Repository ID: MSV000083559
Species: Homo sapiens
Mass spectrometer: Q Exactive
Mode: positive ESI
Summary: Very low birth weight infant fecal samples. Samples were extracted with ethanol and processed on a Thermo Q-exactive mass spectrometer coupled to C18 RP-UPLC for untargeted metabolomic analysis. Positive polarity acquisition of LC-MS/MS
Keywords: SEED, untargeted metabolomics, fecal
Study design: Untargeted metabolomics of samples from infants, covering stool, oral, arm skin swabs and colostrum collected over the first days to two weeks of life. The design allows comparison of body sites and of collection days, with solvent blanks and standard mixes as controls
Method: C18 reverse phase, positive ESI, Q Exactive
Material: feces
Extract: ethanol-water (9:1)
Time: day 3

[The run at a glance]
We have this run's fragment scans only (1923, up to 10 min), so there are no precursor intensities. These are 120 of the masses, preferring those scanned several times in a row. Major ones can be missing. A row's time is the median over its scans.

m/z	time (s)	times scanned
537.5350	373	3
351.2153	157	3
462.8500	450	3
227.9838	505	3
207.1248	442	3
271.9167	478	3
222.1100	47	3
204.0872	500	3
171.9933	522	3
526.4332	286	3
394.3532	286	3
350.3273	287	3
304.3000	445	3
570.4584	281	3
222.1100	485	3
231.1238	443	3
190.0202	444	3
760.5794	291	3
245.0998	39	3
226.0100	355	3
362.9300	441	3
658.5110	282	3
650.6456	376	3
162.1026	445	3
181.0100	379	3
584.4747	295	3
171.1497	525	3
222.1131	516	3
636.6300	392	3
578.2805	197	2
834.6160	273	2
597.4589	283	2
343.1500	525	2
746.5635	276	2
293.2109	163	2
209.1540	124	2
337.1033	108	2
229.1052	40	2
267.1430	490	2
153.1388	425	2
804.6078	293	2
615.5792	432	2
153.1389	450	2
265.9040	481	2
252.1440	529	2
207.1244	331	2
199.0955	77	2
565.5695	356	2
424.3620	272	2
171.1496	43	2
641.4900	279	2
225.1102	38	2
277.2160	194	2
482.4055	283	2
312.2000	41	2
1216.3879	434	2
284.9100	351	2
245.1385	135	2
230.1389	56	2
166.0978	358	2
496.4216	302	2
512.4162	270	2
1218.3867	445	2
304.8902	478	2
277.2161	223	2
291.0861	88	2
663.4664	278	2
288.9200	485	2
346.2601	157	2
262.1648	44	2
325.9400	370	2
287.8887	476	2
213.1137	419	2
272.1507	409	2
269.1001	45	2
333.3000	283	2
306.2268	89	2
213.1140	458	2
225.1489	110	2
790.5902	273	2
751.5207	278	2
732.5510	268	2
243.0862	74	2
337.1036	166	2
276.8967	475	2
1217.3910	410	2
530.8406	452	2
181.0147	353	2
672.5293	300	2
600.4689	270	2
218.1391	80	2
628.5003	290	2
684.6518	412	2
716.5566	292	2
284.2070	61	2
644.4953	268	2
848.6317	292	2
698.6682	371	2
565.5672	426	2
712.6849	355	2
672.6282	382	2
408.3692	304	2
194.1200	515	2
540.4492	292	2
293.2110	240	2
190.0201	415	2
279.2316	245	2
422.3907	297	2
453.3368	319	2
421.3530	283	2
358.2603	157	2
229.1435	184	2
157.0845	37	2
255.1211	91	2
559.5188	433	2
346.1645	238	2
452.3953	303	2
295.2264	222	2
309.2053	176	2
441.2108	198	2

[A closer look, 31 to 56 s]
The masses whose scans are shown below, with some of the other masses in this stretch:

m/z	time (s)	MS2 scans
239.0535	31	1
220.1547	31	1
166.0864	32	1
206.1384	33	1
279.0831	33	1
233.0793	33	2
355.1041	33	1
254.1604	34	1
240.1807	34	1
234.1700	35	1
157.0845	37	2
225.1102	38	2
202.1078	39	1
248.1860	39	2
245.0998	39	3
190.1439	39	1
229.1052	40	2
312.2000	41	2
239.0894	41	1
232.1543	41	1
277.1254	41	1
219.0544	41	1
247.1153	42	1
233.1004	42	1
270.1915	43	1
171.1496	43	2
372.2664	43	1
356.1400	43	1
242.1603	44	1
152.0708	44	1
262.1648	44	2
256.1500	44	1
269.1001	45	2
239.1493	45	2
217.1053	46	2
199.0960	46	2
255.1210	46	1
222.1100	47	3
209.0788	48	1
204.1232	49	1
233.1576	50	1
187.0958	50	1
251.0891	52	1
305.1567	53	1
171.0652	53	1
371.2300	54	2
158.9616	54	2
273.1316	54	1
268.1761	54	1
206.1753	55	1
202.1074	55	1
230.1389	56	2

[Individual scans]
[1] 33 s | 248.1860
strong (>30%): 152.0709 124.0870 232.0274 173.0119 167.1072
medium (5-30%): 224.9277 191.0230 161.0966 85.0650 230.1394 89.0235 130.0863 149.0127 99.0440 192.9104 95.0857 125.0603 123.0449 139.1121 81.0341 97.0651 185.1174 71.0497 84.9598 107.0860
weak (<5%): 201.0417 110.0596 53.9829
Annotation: The ion is C12H26NO4+. A better scan would help confirm this. Much of the strong signal is not assigned to this ion.

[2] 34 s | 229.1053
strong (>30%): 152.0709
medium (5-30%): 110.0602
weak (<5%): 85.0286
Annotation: Ion formula probably C9H18NaO5+. A better scan would help confirm this. Much of the strong signal is not assigned to this ion.

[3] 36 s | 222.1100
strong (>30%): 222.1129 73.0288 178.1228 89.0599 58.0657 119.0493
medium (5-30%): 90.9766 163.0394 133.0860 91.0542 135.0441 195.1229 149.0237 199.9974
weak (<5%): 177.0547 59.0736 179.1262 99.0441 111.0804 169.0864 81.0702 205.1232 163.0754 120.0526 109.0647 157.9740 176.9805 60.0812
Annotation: Likely formula C12H15NO3 ([M+H]+, ion C12H16NO3+).
Peaks:
  58.0657: C3H8N+ loss of C9H8O3
  73.0288: C3H5O2+ loss of C9H11NO
  81.0702: C6H9+ loss of C6H7NO3
  91.0542: C7H7+ loss of C5H9NO3
  99.0441: C5H7O2+ loss of C7H9NO
  111.0804: C7H11O+ loss of C5H5NO2
  119.0493: C8H7O+ loss of C4H9NO2
  135.0441: C8H7O2+ loss of C4H9NO
  149.0237: C8H5O3+ loss of C4H11N
  163.0394: C9H7O3+ loss of C3H9N
  169.0864: C9H13O3+ loss of C3H3N
  177.0547: C10H9O3+ loss of C2H7N
  178.1228: C11H16NO+ loss of CO2
  222.1129: C12H16NO3+ precursor

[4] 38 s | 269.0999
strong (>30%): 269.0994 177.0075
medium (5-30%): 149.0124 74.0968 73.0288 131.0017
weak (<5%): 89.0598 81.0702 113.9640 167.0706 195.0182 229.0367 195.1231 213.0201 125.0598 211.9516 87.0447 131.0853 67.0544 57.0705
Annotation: Reads as calcium adduct ion (CaC11H21N2OS+).

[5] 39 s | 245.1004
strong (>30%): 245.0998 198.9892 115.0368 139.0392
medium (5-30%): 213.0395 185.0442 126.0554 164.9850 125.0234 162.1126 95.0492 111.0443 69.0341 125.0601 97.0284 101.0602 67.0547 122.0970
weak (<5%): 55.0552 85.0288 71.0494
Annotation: Ion formula probably C9H18NaO6+. A better scan would help confirm this.

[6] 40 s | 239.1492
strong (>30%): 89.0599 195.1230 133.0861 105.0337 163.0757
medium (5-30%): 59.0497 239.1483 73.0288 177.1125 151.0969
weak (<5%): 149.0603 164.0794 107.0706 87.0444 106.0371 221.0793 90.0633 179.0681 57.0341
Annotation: Likely pentaethylene glycol, OCCOCCOCCOCCOCCO (C10H22O6, [M+H]+). Likely class: Organooxygen compounds.
Peaks:
  59.0497: C3H7O+ loss of C7H16O5
  73.0288: C3H5O2+
  89.0599: C4H9O2+ (*CCOCCO)
  105.0337: C7H5O+
  107.0706: C4H11O3+ (*OCCOCCO)
  133.0861: C6H13O3+ (*CCOCCOCCO)
  151.0969: C6H15O4+ (*OCCOCCOCCO)
  177.1125: C8H17O4+ (*CCOCCOCCOCCO)
  195.1230: C8H19O5+ loss of C2H4O
  239.1483: C10H23O6+ precursor
Structure candidates for C10H22O6 [M+H]+, most likely first:
  pentaethylene glycol, OCCOCCOCCOCCOCCO: 0.83
  not listed: 0.17

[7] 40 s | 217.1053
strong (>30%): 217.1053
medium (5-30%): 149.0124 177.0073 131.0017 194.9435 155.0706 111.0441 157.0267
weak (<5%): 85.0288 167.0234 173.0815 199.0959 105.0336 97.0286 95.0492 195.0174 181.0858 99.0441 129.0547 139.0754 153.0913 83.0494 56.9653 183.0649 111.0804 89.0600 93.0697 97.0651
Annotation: Ion formula probably C9H14N4NaO+. A better scan would help confirm this.

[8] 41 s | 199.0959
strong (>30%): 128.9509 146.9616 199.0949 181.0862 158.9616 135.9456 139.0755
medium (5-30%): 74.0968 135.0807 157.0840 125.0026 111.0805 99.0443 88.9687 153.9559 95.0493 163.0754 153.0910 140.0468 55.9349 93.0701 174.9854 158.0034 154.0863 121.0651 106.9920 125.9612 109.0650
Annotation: Losses from the precursor: H2O to 181.0862, 2 H2O to 163.0754, C2H4O2 to 139.0755, CH2O2 + H2O to 135.0807. Low-mass fragments fit 93.0701 C7H9+.

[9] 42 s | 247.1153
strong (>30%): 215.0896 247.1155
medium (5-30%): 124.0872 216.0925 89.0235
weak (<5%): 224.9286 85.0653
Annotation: Ion formula probably C9H20NaO6+.
Peaks:
  89.0235: C3H5O3+
  215.0896: C8H16NaO5+ loss of CH4O
  247.1155: C9H20NaO6+ precursor

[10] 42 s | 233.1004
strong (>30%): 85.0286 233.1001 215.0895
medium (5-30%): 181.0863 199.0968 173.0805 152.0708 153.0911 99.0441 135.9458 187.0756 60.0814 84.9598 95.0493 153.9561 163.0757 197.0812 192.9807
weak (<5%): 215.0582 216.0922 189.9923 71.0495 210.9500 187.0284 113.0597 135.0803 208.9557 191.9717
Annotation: Likely formula C8H18O6 ([M+Na]+, ion C8H18NaO6+). A better scan would help confirm this.
Peaks:
  71.0495: C4H7O+
  85.0286: C4H5O2+
  95.0493: C6H7O+
  99.0441: C5H7O2+
  113.0597: C6H9O2+
  173.0805: C8H13O4+
  215.0895: C8H16NaO5+ loss of H2O
  233.1001: C8H18NaO6+ precursor

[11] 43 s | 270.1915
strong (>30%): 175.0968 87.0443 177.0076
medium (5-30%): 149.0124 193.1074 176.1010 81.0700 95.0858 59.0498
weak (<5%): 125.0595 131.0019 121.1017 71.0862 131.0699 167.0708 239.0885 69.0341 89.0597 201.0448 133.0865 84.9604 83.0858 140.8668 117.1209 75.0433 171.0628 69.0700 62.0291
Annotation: Ion formula probably C11H28NO6+.
Peaks:
  59.0498: C3H7O+
  81.0700: C6H9+
  87.0443: C4H7O2+
  95.0858: C7H11+
  125.0595: C7H9O2+
  175.0968: C8H15O4+
  193.1074: C8H17O5+

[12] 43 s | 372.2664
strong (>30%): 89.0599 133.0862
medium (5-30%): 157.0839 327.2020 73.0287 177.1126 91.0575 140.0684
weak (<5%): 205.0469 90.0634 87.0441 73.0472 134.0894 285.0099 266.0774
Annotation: Low-mass fragments fit 89.0599 C4H9O2+, 73.0287 C3H5O2+. Possible markers: 89.0599 (polyethylene glycol unit).

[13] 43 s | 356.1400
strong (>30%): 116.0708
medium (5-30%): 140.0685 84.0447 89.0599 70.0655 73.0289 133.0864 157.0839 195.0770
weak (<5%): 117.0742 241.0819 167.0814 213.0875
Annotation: Low-mass fragments fit 116.0708 C5H10NO2+, 89.0599 C4H9O2+, 84.0447 C4H6NO+, 73.0289 C3H5O2+, 70.0655 C4H8N+. Possible markers: 89.0599 (polyethylene glycol unit), 84.0447 (glutamate or glutamine fragment), 70.0655 (proline immonium).

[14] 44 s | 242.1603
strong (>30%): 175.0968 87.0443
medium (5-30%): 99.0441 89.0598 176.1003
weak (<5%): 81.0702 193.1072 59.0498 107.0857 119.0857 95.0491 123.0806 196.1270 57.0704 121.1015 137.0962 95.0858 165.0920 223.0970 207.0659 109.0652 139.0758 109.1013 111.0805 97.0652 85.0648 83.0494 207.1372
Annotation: Likely formula C9H20O6 ([M+NH4]+, ion C9H24NO6+).
Peaks:
  59.0498: C3H7O+
  81.0702: C6H9+
  87.0443: C4H7O2+
  89.0598: C4H9O2+
  99.0441: C5H7O2+
  107.0857: C8H11+
  175.0968: C8H15O4+
  193.1072: C8H17O5+

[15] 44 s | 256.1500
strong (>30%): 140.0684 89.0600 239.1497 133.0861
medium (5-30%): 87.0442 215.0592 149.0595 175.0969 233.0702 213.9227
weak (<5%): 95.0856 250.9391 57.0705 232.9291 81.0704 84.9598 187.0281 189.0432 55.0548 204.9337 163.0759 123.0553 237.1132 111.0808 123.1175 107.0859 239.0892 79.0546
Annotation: Low-mass fragments fit 89.0600 C4H9O2+. Possible markers: 89.0600 (polyethylene glycol unit).

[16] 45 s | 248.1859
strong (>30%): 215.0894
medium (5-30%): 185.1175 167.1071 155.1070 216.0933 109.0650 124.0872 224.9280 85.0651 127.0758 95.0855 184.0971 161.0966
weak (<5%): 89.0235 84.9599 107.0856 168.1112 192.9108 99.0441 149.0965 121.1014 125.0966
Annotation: Likely formula C12H22O4 ([M+NH4]+, ion C12H26NO4+).

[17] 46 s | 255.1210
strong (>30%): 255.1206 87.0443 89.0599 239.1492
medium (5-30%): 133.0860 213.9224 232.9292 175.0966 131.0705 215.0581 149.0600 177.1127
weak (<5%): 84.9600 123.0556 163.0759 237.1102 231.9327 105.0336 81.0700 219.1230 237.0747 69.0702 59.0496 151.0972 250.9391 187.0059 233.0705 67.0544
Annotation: Ion formula probably C11H20NaO5+. A better scan would help confirm this.
Peaks:
  69.0702: C5H9+ loss of C6H11NaO5
  81.0700: C6H9+ loss of C5H11NaO5
  87.0443: C4H7O2+ loss of C7H13NaO3
  89.0599: C4H9O2+ loss of C7H11NaO3
  105.0336: C7H5O+
  131.0705: C6H11O3+ loss of C5H9NaO2
  133.0860: C6H13O3+ loss of C5H7NaO2
  149.0600: C9H9O2+
  163.0759: C10H11O2+
  175.0966: C8H15O4+ loss of C3H5NaO
  177.1127: C8H17O4+ loss of C3H3NaO
  219.1230: C10H19O5+ loss of CHNa
  237.1102: C11H18NaO4+ loss of H2O
  255.1206: C11H20NaO5+ precursor

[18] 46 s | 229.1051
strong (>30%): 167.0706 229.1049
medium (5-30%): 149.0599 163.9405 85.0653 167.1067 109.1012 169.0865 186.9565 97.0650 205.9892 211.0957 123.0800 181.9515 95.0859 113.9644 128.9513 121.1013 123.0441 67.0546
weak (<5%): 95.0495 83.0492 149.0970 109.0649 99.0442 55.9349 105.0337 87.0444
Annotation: The ion is C9H18NaO5+. A better scan would help confirm this.

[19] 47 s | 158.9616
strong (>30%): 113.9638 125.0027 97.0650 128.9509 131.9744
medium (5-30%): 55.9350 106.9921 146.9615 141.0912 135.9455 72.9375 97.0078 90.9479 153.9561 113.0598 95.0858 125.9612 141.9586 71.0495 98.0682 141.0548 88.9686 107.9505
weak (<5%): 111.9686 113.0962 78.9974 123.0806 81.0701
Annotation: Likely salt cluster ion.

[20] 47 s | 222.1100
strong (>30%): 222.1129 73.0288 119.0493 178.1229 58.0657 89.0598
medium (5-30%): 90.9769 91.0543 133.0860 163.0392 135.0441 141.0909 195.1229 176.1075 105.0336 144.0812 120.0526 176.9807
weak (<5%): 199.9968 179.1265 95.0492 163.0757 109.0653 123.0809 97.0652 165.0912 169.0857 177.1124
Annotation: Likely formula C12H15NO3 ([M+H]+, ion C12H16NO3+).
Peaks:
  58.0657: C3H8N+ loss of C9H8O3
  73.0288: C3H5O2+ loss of C9H11NO
  91.0543: C7H7+ loss of C5H9NO3
  95.0492: C6H7O+ loss of C6H9NO2
  97.0652: C6H9O+ loss of C6H7NO2
  105.0336: C7H5O+ loss of C5H11NO2
  109.0653: C7H9O+ loss of C5H7NO2
  119.0493: C8H7O+ loss of C4H9NO2
  123.0809: C8H11O+ loss of C4H5NO2
  135.0441: C8H7O2+ loss of C4H9NO
  141.0909: C8H13O2+ loss of C4H3NO
  144.0812: C10H10N+ loss of C2H6O3
  163.0392: C9H7O3+ loss of C3H9N
  163.0757: C10H11O2+ loss of C2H5NO
  165.0912: C10H13O2+ loss of C2H3NO
  169.0857: C9H13O3+ loss of C3H3N
  176.1075: C11H14NO+ loss of CH2O2
  178.1229: C11H16NO+ loss of CO2
  222.1129: C12H16NO3+ precursor

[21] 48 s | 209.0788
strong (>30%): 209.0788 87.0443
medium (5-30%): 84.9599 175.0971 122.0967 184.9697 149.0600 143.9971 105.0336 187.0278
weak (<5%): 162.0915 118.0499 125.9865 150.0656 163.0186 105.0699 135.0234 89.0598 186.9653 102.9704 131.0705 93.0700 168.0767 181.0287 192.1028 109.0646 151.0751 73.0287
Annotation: Ion formula probably C9H14NaO4+.

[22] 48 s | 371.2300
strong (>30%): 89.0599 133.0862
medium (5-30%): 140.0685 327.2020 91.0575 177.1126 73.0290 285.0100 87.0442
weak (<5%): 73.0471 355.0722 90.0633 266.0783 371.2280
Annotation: Tentatively Octaethylene glycol, OCCOCCOCCOCCOCCOCCOCCOCCO (C16H34O9, [M+H]+). Likely class: Organooxygen compounds.
Peaks:
  73.0290: C3H5O2+
  87.0442: C4H7O2+
  89.0599: C4H9O2+
  133.0862: C6H13O3+
  177.1126: C8H17O4+ loss of C8H18O5
  327.2020: C14H31O8+ loss of C2H4O
  371.2280: C16H35O9+ precursor
Structure candidates for C16H34O9 [M+H]+, most likely first:
  Octaethylene glycol, OCCOCCOCCOCCOCCOCCOCCOCCO: 0.51
  not listed: 0.49

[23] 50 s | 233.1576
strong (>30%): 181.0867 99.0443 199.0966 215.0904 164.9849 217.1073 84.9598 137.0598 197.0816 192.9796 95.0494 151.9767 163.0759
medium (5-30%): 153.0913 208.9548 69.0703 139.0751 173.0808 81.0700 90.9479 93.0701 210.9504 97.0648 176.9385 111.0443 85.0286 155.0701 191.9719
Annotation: Ion formula probably C11H22NO4+. The selected precursor is its M+1 isotope peak.

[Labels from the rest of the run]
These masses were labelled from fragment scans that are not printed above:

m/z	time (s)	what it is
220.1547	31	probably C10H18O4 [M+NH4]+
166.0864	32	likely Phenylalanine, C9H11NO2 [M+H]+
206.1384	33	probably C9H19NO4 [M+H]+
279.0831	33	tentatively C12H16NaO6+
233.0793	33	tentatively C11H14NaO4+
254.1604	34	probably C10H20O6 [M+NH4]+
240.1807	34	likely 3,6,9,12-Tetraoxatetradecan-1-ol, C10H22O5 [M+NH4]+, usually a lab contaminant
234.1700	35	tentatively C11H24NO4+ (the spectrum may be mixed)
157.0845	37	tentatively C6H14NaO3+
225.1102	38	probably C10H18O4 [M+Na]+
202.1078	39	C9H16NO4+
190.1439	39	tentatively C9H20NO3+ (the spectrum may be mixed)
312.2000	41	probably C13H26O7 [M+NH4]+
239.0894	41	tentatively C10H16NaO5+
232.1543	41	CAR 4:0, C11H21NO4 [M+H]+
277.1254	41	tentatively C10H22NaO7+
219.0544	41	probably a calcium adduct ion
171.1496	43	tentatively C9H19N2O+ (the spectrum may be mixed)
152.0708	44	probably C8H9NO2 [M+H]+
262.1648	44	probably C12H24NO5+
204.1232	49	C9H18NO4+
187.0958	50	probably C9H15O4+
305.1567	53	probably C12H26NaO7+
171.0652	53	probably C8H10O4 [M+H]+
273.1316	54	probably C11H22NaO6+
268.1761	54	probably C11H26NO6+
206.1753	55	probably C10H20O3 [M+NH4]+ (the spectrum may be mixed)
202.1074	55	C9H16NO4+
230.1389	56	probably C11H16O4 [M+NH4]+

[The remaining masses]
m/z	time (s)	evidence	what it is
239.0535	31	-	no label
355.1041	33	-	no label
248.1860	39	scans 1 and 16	probably C12H22O4 [M+NH4]+
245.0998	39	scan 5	tentatively C9H18NaO6+
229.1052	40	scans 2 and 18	tentatively C9H18NaO5+ (the spectrum may be mixed)
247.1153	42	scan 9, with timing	probably [M+Na]+ of the molecule that gives 242.1603 (C9H20O6)
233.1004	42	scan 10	probably C8H18O6 [M+Na]+
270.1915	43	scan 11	tentatively C11H28NO6+
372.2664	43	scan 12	no label
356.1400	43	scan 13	no label
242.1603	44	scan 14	probably C9H20O6 [M+NH4]+
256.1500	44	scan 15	no label
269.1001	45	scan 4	probably a calcium adduct ion
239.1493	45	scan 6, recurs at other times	likely pentaethylene glycol, C10H22O6 [M+H]+, usually a lab contaminant (perhaps background, or a peak's tail)
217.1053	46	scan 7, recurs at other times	tentatively C9H14N4NaO+ (perhaps background, or a peak's tail)
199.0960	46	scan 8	no label
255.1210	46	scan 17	tentatively C11H20NaO5+
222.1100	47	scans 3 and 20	probably C12H15NO3 [M+H]+
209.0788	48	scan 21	tentatively C9H14NaO4+
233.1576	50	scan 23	perhaps an isotope peak of C11H22NO4+
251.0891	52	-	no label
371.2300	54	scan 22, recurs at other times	tentatively Octaethylene glycol, C16H34O9 [M+H]+, usually a lab contaminant (perhaps background, or a peak's tail)
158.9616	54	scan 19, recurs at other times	probably a salt cluster ion (perhaps background, or a peak's tail)

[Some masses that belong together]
- At 44 s, 2 masses probably come from one molecule, C9H20O6: 242.1603 [M+NH4]+ and 247.1153 [M+Na]+.